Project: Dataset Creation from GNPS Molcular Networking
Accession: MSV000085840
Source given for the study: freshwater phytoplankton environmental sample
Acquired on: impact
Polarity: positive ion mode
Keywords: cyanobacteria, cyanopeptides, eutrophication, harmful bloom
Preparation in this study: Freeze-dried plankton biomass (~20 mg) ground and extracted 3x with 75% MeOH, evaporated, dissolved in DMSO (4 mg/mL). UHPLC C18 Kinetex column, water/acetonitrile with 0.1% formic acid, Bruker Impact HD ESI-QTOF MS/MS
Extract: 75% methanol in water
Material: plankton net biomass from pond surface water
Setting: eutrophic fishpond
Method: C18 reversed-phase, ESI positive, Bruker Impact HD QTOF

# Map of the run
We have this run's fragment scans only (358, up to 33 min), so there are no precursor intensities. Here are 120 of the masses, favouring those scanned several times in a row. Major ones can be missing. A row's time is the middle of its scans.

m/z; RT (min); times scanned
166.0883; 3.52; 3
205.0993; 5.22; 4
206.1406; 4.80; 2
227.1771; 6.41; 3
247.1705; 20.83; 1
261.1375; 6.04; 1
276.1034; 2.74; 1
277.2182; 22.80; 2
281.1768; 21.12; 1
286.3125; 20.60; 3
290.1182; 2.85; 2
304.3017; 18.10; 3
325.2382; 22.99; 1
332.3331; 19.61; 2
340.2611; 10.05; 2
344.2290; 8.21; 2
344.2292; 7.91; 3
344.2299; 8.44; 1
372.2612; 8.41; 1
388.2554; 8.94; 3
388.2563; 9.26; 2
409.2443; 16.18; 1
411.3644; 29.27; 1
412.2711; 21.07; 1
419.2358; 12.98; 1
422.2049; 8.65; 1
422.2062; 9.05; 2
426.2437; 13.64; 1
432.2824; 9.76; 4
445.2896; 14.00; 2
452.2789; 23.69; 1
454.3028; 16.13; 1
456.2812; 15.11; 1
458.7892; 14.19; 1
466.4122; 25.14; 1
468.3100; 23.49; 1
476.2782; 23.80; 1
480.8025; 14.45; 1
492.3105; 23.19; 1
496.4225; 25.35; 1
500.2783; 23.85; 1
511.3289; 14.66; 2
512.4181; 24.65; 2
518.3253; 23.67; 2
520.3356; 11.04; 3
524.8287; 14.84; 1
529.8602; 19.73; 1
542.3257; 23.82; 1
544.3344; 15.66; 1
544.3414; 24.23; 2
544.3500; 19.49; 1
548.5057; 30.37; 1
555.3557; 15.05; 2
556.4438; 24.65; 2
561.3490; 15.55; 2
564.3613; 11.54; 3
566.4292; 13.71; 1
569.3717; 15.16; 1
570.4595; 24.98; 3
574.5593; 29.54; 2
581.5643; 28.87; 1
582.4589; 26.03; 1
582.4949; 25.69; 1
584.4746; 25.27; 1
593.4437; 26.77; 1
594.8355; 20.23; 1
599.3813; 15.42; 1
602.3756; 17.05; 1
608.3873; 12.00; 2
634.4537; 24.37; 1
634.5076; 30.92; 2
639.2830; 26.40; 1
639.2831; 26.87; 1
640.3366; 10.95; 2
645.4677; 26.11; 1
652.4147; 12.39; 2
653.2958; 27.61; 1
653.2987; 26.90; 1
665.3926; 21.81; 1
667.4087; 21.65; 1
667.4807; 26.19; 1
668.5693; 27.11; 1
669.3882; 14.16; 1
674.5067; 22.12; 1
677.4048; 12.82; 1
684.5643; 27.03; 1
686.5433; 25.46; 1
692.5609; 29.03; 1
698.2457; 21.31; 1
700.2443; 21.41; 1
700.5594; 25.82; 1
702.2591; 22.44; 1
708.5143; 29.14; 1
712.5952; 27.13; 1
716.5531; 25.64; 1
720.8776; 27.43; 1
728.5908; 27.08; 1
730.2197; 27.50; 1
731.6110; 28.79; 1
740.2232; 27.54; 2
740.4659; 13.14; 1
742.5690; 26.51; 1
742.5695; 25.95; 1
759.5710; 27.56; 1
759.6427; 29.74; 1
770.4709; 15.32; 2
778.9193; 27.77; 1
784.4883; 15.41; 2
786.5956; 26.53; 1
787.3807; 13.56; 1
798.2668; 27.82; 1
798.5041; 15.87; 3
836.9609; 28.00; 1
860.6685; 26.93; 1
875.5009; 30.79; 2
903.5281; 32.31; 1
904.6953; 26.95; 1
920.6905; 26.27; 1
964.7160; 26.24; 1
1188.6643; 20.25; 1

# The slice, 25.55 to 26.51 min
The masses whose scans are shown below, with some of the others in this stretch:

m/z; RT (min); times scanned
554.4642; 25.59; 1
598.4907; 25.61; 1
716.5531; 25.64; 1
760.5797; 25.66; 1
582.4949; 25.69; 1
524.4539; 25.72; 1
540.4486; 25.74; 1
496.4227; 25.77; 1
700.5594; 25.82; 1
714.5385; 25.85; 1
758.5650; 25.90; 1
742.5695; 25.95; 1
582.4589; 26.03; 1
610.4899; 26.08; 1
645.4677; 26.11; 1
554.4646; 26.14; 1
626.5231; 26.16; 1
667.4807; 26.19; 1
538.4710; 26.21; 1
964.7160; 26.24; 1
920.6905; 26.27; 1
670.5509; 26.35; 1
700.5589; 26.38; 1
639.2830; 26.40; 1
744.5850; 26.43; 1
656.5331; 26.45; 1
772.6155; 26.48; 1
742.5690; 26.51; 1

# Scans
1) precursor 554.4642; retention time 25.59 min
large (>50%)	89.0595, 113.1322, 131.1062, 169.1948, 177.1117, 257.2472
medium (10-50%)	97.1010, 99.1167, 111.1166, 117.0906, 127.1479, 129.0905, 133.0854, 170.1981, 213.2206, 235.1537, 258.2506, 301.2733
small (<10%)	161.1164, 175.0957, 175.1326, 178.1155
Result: C29H64NO8+; most likely C29H60O8 as [M+NH4]+. No structure assigned. Confidence 0.93. Class: Organooxygen compounds.
Peaks: 301.2733 C18H37O3+ | 257.2472 C16H33O2+ | 235.1537 C11H23O5+ | 213.2206 C14H29O+ | 175.1326 C9H19O3+ | 175.0957 C8H15O4+ | 169.1948 C12H25+ | 161.1164 C8H17O3+ | 131.1062 C7H15O2+ | 129.0905 C7H13O2+ | 127.1479 C9H19+ | 117.0906 C6H13O2+ | 113.1322 C8H17+ | 111.1166 C8H15+ | 99.1167 C7H15+ | 97.1010 C7H13+

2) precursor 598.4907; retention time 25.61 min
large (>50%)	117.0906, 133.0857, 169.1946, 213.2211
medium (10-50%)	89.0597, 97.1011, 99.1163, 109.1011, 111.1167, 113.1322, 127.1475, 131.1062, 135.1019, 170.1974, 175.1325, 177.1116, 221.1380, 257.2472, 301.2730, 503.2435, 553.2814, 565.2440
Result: C31H68NO9+; most likely C31H64O9 as [M+NH4]+. No structure assigned. Confidence 0.98. Class: Organooxygen compounds.
Peaks: 301.2730 C18H37O3+ | 257.2472 C16H33O2+ | 213.2211 C14H29O+ | 175.1325 C9H19O3+ | 169.1946 C12H25+ | 135.1019 C6H15O3+ | 131.1062 C7H15O2+ | 127.1475 C9H19+ | 117.0906 C6H13O2+ | 113.1322 C8H17+ | 111.1167 C8H15+ | 109.1011 C8H13+ | 99.1163 C7H15+ | 97.1011 C7H13+

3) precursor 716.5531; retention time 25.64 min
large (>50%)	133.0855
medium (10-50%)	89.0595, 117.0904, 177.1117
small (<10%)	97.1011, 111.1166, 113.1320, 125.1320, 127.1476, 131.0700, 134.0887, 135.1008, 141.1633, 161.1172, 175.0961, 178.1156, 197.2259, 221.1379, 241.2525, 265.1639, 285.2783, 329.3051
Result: C36H78NO12+; most likely C36H74O12 as [M+NH4]+. No structure assigned. Confidence 0.95. Class: Organooxygen compounds.
Possible structures for C36H74O12 [M+NH4]+ (probability): 0.52 CCCCCCCCCCCCCCOCCOCCOCCOCCOCCOCCOCCOCCOCCOCCOCCO | 0.48 other
Peaks: 285.2783 C18H37O2+ | 221.1379 C10H21O5+ | 197.2259 C14H29+ | 177.1117 C8H17O4+ | 141.1633 C10H21+ | 131.0700 C6H11O3+ | 127.1476 C9H19+ | 117.0904 C6H13O2+ | 113.1320 C8H17+ | 111.1166 C8H15+ | 97.1011 C7H13+ | 89.0595 C4H9O2+

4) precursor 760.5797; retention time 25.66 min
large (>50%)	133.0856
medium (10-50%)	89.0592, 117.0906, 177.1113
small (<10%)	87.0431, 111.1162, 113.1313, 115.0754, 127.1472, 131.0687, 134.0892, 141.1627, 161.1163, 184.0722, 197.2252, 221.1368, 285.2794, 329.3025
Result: [M+NH4]+ of C38H78O13; a weak lead is CCCCCCCCCCCCCCOCCOCCOCCOCCOCCOCCOCCOCCOCCOCCOCCOCCO or something close to it. Confidence 0.56. Class: Organooxygen compounds.
Peaks: 329.3025 C20H41O3+ | 285.2794 C18H37O2+ | 221.1368 C10H21O5+ | 197.2252 C14H29+ | 177.1113 C8H17O4+ | 141.1627 C10H21+ | 127.1472 C9H19+ | 117.0906 C6H13O2+ | 111.1162 C8H15+ | 89.0592 C4H9O2+

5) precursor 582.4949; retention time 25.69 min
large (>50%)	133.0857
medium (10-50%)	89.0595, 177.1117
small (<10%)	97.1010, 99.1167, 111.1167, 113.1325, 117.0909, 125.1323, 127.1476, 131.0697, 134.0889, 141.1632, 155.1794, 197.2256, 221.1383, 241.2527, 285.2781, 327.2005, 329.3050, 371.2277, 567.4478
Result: Best ion formula, uncertain: C31H68NO8+. Confidence 0.64.
Possible structures for C31H64O8 [M+NH4]+ (probability): 0.14 CCCCCCCCCCCCCCCCCOCCOCCOCCOCCOCCOCCOCCO | 0.86 other
Peaks: 285.2781 C18H37O2+ | 197.2256 C14H29+ | 141.1632 C10H21+ | 127.1476 C9H19+ | 117.0909 C6H13O2+ | 113.1325 C8H17+ | 111.1167 C8H15+ | 97.1010 C7H13+

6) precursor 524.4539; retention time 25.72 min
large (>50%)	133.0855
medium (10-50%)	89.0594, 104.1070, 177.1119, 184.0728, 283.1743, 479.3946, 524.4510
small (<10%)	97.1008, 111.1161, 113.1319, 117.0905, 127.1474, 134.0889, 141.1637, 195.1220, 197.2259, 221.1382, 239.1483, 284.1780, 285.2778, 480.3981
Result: C28H62NO7+; most likely C28H58O7 as [M+NH4]+. No structure assigned. Confidence 0.94. Class: Organooxygen compounds.
Possible structures for C28H58O7 [M+NH4]+ (probability): 0.47 CCCCCCCCCCCCCCCCOCCOCCOCCOCCOCCOCCO | 0.53 other
Peaks: 524.4510 precursor | 479.3946 C26H55O7+ | 285.2778 C18H37O2+ | 283.1743 C12H27O7+ | 239.1483 C10H23O6+ | 197.2259 C14H29+ | 195.1220 C8H19O5+ | 141.1637 C10H21+ | 127.1474 C9H19+ | 117.0905 C6H13O2+ | 113.1319 C8H17+

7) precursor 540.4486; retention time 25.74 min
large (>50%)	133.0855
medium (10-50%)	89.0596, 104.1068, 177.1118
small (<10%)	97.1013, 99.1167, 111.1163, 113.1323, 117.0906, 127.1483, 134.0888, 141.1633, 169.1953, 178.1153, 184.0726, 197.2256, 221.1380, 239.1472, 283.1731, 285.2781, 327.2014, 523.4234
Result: The ion is C28H62NO8+. Confidence 1.00. Class: Organooxygen compounds.
Peaks: 327.2014 C14H31O8+ | 285.2781 C18H37O2+ | 197.2256 C14H29+ | 141.1633 C10H21+ | 127.1483 C9H19+ | 117.0906 C6H13O2+ | 113.1323 C8H17+ | 111.1163 C8H15+ | 97.1013 C7H13+

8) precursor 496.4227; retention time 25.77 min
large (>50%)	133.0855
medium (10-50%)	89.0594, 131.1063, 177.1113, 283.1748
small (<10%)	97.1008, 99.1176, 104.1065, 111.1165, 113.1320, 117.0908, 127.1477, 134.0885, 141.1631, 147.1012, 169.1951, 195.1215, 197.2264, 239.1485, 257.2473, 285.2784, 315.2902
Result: [M+NH4]+ of C26H54O7; a weak lead is 3,6,9,12,15,18-Hexaoxadotriacontan-1-ol, CCCCCCCCCCCCCCOCCOCCOCCOCCOCCOCCO or something close to it. Confidence 0.51.
Peaks: 283.1748 C12H27O7+ | 257.2473 C16H33O2+ | 239.1485 C10H23O6+ | 197.2264 C14H29+ | 195.1215 C8H19O5+ | 169.1951 C12H25+ | 147.1012 C7H15O3+ | 141.1631 C10H21+ | 131.1063 C7H15O2+ | 127.1477 C9H19+ | 117.0908 C6H13O2+ | 113.1320 C8H17+ | 111.1165 C8H15+ | 99.1176 C7H15+ | 97.1008 C7H13+

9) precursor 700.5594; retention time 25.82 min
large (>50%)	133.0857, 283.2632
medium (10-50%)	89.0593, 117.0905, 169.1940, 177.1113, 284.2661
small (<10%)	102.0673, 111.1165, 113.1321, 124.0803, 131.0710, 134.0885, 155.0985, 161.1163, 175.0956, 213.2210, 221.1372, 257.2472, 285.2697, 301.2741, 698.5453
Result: [M+NH4]+ of C36H74O11; a weak lead is CCCCCCCCCCCCCCCCOCCOCCOCCOCCOCCOCCOCCOCCOCCOCCO or something close to it. Confidence 0.50.
Peaks: 283.2632 C18H35O2+ | 257.2472 C16H33O2+ | 221.1372 C10H21O5+ | 213.2210 C14H29O+ | 177.1113 C8H17O4+ | 169.1940 C12H25+ | 117.0905 C6H13O2+ | 113.1321 C8H17+ | 111.1165 C8H15+ | 89.0593 C4H9O2+

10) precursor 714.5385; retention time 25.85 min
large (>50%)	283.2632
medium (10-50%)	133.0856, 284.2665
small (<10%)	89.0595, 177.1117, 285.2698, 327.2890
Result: [M+NH4]+ of C36H72O12; probably CCCCCCCCCCCCCCCC(=O)OCCOCCOCCOCCOCCOCCOCCOCCOCCOCCO or a near isomer. Confidence 0.74. Class: Fatty Acyls.
Peaks: 283.2632 C18H35O2+

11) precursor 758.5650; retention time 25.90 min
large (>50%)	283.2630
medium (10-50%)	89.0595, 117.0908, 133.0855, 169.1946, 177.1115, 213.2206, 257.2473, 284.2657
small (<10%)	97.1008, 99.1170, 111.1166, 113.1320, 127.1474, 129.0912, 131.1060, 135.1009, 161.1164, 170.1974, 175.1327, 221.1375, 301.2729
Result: Best ion formula, uncertain: C38H80NO13+. Confidence 0.54.
Possible structures (probability): 0.10 CCCCCCCCCCCCCCCC(=O)OCCOCCOCCOCCOCCOCCOCCOCCOCCOCCOCCO as [M+NH4]+ | 0.03 CCCCCCCCCCCCOCCOCCOCCOCCOCCOCCOCCOCCOCCOCCOCCOCCOCCN as [M+H]+ | 0.87 other
Peaks: 301.2729 C18H37O3+ | 283.2630 C18H35O2+ | 257.2473 C16H33O2+ | 213.2206 C14H29O+ | 177.1115 C8H17O4+ | 175.1327 C9H19O3+ | 169.1946 C12H25+ | 161.1164 C8H17O3+ | 131.1060 C7H15O2+ | 127.1474 C9H19+ | 117.0908 C6H13O2+ | 113.1320 C8H17+ | 111.1166 C8H15+ | 99.1170 C7H15+ | 97.1008 C7H13+ | 89.0595 C4H9O2+

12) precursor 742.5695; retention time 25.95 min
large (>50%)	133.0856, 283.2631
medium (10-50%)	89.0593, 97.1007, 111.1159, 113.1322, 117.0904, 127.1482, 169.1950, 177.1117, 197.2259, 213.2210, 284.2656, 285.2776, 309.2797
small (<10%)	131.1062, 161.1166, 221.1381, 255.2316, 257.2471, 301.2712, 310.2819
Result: Best ion formula, uncertain: C38H80NO12+. Confidence 0.58.
Peaks: 309.2797 C20H37O2+ | 301.2712 C18H37O3+ | 285.2776 C18H37O2+ | 283.2631 C18H35O2+ | 257.2471 C16H33O2+ | 255.2316 C16H31O2+ | 221.1381 C10H21O5+ | 213.2210 C14H29O+ | 197.2259 C14H29+ | 177.1117 C8H17O4+ | 169.1950 C12H25+ | 161.1166 C8H17O3+ | 131.1062 C7H15O2+ | 127.1482 C9H19+ | 117.0904 C6H13O2+ | 113.1322 C8H17+ | 111.1159 C8H15+ | 97.1007 C7H13+ | 89.0593 C4H9O2+

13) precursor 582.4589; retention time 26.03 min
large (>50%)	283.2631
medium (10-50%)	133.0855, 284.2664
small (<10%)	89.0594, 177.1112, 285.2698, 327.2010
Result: [M+NH4]+ of C30H60O9; probably CCCCCCCCCCCCCCCC(=O)OCCOCCOCCOCCOCCOCCOCCO or a near isomer. Confidence 0.75. Class: Fatty Acyls.
Peaks: 283.2631 C18H35O2+

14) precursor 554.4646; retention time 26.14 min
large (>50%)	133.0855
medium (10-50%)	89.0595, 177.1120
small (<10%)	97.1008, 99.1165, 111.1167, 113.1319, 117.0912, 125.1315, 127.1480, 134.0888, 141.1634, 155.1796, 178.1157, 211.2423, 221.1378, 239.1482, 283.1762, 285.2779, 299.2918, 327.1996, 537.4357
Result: [M+NH4]+ of C29H60O8; a weak lead is CCCCCCCCCCCCCCCOCCOCCOCCOCCOCCOCCOCCO or something close to it. Confidence 0.52. Class: Organooxygen compounds.
Peaks: 327.1996 C14H31O8+ | 211.2423 C15H31+ | 155.1796 C11H23+ | 141.1634 C10H21+ | 127.1480 C9H19+ | 117.0912 C6H13O2+ | 113.1319 C8H17+ | 111.1167 C8H15+ | 97.1008 C7H13+

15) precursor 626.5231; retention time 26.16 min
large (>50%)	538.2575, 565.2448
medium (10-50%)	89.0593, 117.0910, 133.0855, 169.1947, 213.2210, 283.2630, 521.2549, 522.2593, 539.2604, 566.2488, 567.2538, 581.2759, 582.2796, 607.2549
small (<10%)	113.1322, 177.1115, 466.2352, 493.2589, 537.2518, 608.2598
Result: Best ion formula, uncertain: C33H72NO9+. The call may need more than this one scan.

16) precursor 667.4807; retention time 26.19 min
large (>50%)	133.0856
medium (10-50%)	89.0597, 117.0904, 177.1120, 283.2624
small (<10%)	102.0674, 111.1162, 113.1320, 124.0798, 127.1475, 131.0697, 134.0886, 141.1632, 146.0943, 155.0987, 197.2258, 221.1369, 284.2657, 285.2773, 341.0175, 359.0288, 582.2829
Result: Best ion formula, uncertain: C38H67O9+. Confidence 0.55.
Peaks: 285.2773 C18H37O2+ | 283.2624 C18H35O2+ | 197.2258 C14H29+ | 141.1632 C10H21+ | 131.0697 C6H11O3+ | 127.1475 C9H19+ | 117.0904 C6H13O2+ | 113.1320 C8H17+ | 111.1162 C8H15+

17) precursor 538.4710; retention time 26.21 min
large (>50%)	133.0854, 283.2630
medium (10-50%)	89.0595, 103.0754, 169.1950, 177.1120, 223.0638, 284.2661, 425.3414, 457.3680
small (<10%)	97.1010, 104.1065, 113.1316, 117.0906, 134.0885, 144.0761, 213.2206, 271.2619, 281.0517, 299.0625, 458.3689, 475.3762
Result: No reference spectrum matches. Formula: undetermined. By mass alone: 169.1950 C12H25+, 144.0761 C5H10N3O2+, 113.1316 C8H17+, 104.1065 C5H14NO+, 103.0754 C5H11O2+, 97.1010 C7H13+, 89.0595 C4H9O2+.

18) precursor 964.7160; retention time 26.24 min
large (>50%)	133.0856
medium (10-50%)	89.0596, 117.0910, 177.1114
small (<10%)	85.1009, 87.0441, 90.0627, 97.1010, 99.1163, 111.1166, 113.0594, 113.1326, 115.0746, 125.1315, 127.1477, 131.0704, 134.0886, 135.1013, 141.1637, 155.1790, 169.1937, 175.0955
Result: C48H102NO17+; most likely C48H98O17 as [M+NH4]+. No structure assigned. Confidence 0.79.
Possible structures for C48H98O17 [M+NH4]+ (probability): 0.47 CCCCCCCCCCCCCCCCOCCOCCOCCOCCOCCOCCOCCOCCOCCOCCOCCOCCOCCOCCOCCOCCO | 0.53 other
Peaks: 177.1114 C8H17O4+ | 131.0704 C6H11O3+ | 127.1477 C9H19+ | 117.0910 C6H13O2+ | 115.0746 C6H11O2+ | 113.1326 C8H17+ | 111.1166 C8H15+ | 97.1010 C7H13+ | 89.0596 C4H9O2+ | 87.0441 C4H7O2+

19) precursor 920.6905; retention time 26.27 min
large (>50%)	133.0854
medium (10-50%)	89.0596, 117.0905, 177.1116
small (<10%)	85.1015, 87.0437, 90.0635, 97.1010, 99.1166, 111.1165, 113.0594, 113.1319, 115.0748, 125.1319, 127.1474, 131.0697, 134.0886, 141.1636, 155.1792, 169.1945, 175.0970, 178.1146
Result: [M+NH4]+ of C46H94O16; a weak lead is CCCCCCCCCCCCCCCCOCCOCCOCCOCCOCCOCCOCCOCCOCCOCCOCCOCCOCCOCCOCCO or something close to it. Confidence 0.51. Class: Organooxygen compounds.
Possible structures for C46H94O16 [M+NH4]+ (probability): 0.37 CCCCCCCCCCCCCCCCOCCOCCOCCOCCOCCOCCOCCOCCOCCOCCOCCOCCOCCOCCOCCO | 0.63 other
Peaks: 177.1116 C8H17O4+ | 131.0697 C6H11O3+ | 127.1474 C9H19+ | 117.0905 C6H13O2+ | 113.1319 C8H17+ | 111.1165 C8H15+ | 97.1010 C7H13+ | 89.0596 C4H9O2+ | 87.0437 C4H7O2+

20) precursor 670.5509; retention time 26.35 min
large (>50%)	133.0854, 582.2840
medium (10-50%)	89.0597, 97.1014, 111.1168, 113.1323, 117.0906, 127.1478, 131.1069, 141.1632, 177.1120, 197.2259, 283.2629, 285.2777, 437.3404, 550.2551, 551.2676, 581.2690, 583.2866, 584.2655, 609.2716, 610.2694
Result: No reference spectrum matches. Formula: undetermined. By mass alone: 141.1632 C10H21+, 131.1069 C7H15O2+, 127.1478 C9H19+, 113.1323 C8H17+, 111.1168 C8H15+, 97.1014 C7H13+, 89.0597 C4H9O2+. Possible markers: 89.0597 (polyethylene glycol unit).

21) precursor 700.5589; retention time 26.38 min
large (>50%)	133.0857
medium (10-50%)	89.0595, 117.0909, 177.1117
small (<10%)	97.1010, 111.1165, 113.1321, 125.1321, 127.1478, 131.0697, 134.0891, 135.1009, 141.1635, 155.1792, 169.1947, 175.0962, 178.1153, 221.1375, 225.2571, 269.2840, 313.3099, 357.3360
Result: C36H78NO11+; most likely C36H74O11 as [M+NH4]+. No structure assigned. Confidence 0.96. Class: Organooxygen compounds.
Possible structures for C36H74O11 [M+NH4]+ (probability): 0.50 CCCCCCCCCCCCCCCCOCCOCCOCCOCCOCCOCCOCCOCCOCCOCCO | 0.50 other
Peaks: 313.3099 C20H41O2+ | 225.2571 C16H33+ | 221.1375 C10H21O5+ | 177.1117 C8H17O4+ | 155.1792 C11H23+ | 141.1635 C10H21+ | 131.0697 C6H11O3+ | 127.1478 C9H19+ | 117.0909 C6H13O2+ | 113.1321 C8H17+ | 111.1165 C8H15+ | 97.1010 C7H13+ | 89.0595 C4H9O2+

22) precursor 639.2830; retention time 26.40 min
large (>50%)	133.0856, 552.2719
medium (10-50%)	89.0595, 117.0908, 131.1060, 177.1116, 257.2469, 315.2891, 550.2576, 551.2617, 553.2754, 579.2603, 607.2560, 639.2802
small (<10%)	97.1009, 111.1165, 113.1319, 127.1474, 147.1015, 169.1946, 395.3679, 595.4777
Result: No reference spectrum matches. Formula candidates: C35H43O11+ 0.21. Mass differences fit C2H4O2 to 579.2603. By mass alone: 169.1946 C12H25+, 147.1015 C7H15O3+, 127.1474 C9H19+, 113.1319 C8H17+, 111.1165 C8H15+, 97.1009 C7H13+, 89.0595 C4H9O2+. Possible markers: 89.0595 (polyethylene glycol unit).

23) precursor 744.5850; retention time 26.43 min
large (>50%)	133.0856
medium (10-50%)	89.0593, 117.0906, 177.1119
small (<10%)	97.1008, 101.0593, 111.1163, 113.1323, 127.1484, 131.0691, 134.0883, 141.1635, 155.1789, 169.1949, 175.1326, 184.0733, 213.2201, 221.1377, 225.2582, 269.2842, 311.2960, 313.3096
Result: [M+NH4]+ of C38H78O12; a weak lead is CCCCCCCCCCCCCCCCOCCOCCOCCOCCOCCOCCOCCOCCOCCOCCOCCO or something close to it. Confidence 0.60. Class: Organooxygen compounds.
Peaks: 313.3096 C20H41O2+ | 225.2582 C16H33+ | 221.1377 C10H21O5+ | 213.2201 C14H29O+ | 177.1119 C8H17O4+ | 175.1326 C9H19O3+ | 169.1949 C12H25+ | 141.1635 C10H21+ | 131.0691 C6H11O3+ | 127.1484 C9H19+ | 117.0906 C6H13O2+ | 113.1323 C8H17+ | 111.1163 C8H15+ | 101.0593 C5H9O2+ | 97.1008 C7H13+ | 89.0593 C4H9O2+

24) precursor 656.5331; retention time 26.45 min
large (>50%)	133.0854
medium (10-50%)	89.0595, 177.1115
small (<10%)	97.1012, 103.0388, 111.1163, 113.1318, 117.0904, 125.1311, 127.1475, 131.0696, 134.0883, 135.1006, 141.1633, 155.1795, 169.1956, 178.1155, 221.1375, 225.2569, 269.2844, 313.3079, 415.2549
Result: [M+NH4]+ of C34H70O10; a weak lead is CCCCCCCCCCCCCCCCOCCOCCOCCOCCOCCOCCOCCOCCOCCO or something close to it. Confidence 0.59. Class: Organooxygen compounds.
Peaks: 313.3079 C20H41O2+ | 225.2569 C16H33+ | 155.1795 C11H23+ | 141.1633 C10H21+ | 127.1475 C9H19+ | 117.0904 C6H13O2+ | 113.1318 C8H17+ | 111.1163 C8H15+ | 97.1012 C7H13+

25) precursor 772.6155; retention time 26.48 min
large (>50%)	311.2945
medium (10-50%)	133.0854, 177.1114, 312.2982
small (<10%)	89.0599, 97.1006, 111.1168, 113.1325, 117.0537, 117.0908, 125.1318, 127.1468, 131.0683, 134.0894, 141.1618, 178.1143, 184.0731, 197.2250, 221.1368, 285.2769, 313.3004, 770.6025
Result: Best ion formula, uncertain: C40H86NO12+. This scan alone may not settle the call. Confidence 0.61.
Peaks: 311.2945 C20H39O2+ | 177.1114 C8H17O4+ | 117.0908 C6H13O2+ | 117.0537 C5H9O3+ | 89.0599 C4H9O2+

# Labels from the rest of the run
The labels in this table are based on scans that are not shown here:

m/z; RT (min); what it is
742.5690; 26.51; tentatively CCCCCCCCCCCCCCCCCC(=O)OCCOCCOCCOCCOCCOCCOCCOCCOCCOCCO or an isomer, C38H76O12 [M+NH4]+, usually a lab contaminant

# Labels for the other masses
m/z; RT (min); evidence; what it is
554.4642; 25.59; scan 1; probably C29H60O8 [M+NH4]+
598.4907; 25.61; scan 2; probably C31H64O9 [M+NH4]+
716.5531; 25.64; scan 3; probably C36H74O12 [M+NH4]+
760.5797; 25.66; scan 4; tentatively CCCCCCCCCCCCCCOCCOCCOCCOCCOCCOCCOCCOCCOCCOCCOCCOCCO or an isomer, C38H78O13 [M+NH4]+, usually a lab contaminant
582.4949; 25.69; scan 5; tentatively C31H68NO8+
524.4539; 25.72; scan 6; probably C28H58O7 [M+NH4]+
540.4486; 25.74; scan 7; C28H62NO8+
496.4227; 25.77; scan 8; tentatively 3,6,9,12,15,18-Hexaoxadotriacontan-1-ol or an isomer, C26H54O7 [M+NH4]+, usually a lab contaminant
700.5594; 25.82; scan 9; tentatively CCCCCCCCCCCCCCCCOCCOCCOCCOCCOCCOCCOCCOCCOCCOCCO or an isomer, C36H74O11 [M+NH4]+, usually a lab contaminant
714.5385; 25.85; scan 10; likely CCCCCCCCCCCCCCCC(=O)OCCOCCOCCOCCOCCOCCOCCOCCOCCOCCO or an isomer, C36H72O12 [M+NH4]+, usually a lab contaminant
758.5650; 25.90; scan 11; tentatively C38H80NO13+
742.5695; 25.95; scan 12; tentatively C38H80NO12+
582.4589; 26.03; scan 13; likely CCCCCCCCCCCCCCCC(=O)OCCOCCOCCOCCOCCOCCOCCO or an isomer, C30H60O9 [M+NH4]+, usually a lab contaminant
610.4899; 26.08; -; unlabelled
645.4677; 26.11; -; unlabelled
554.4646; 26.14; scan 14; tentatively CCCCCCCCCCCCCCCOCCOCCOCCOCCOCCOCCOCCO or an isomer, C29H60O8 [M+NH4]+, usually a lab contaminant
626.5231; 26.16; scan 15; tentatively C33H72NO9+
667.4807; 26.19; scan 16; tentatively C38H67O9+
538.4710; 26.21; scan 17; unlabelled
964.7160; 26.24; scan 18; probably C48H98O17 [M+NH4]+
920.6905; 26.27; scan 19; tentatively CCCCCCCCCCCCCCCCOCCOCCOCCOCCOCCOCCOCCOCCOCCOCCOCCOCCOCCOCCOCCO or an isomer, C46H94O16 [M+NH4]+, usually a lab contaminant
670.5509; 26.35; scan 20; unlabelled
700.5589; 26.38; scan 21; probably C36H74O11 [M+NH4]+
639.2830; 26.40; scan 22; unlabelled
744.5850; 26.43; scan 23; tentatively CCCCCCCCCCCCCCCCOCCOCCOCCOCCOCCOCCOCCOCCOCCOCCOCCO or an isomer, C38H78O12 [M+NH4]+, usually a lab contaminant
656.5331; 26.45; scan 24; tentatively CCCCCCCCCCCCCCCCOCCOCCOCCOCCOCCOCCOCCOCCOCCO or an isomer, C34H70O10 [M+NH4]+, usually a lab contaminant
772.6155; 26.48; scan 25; tentatively C40H86NO12+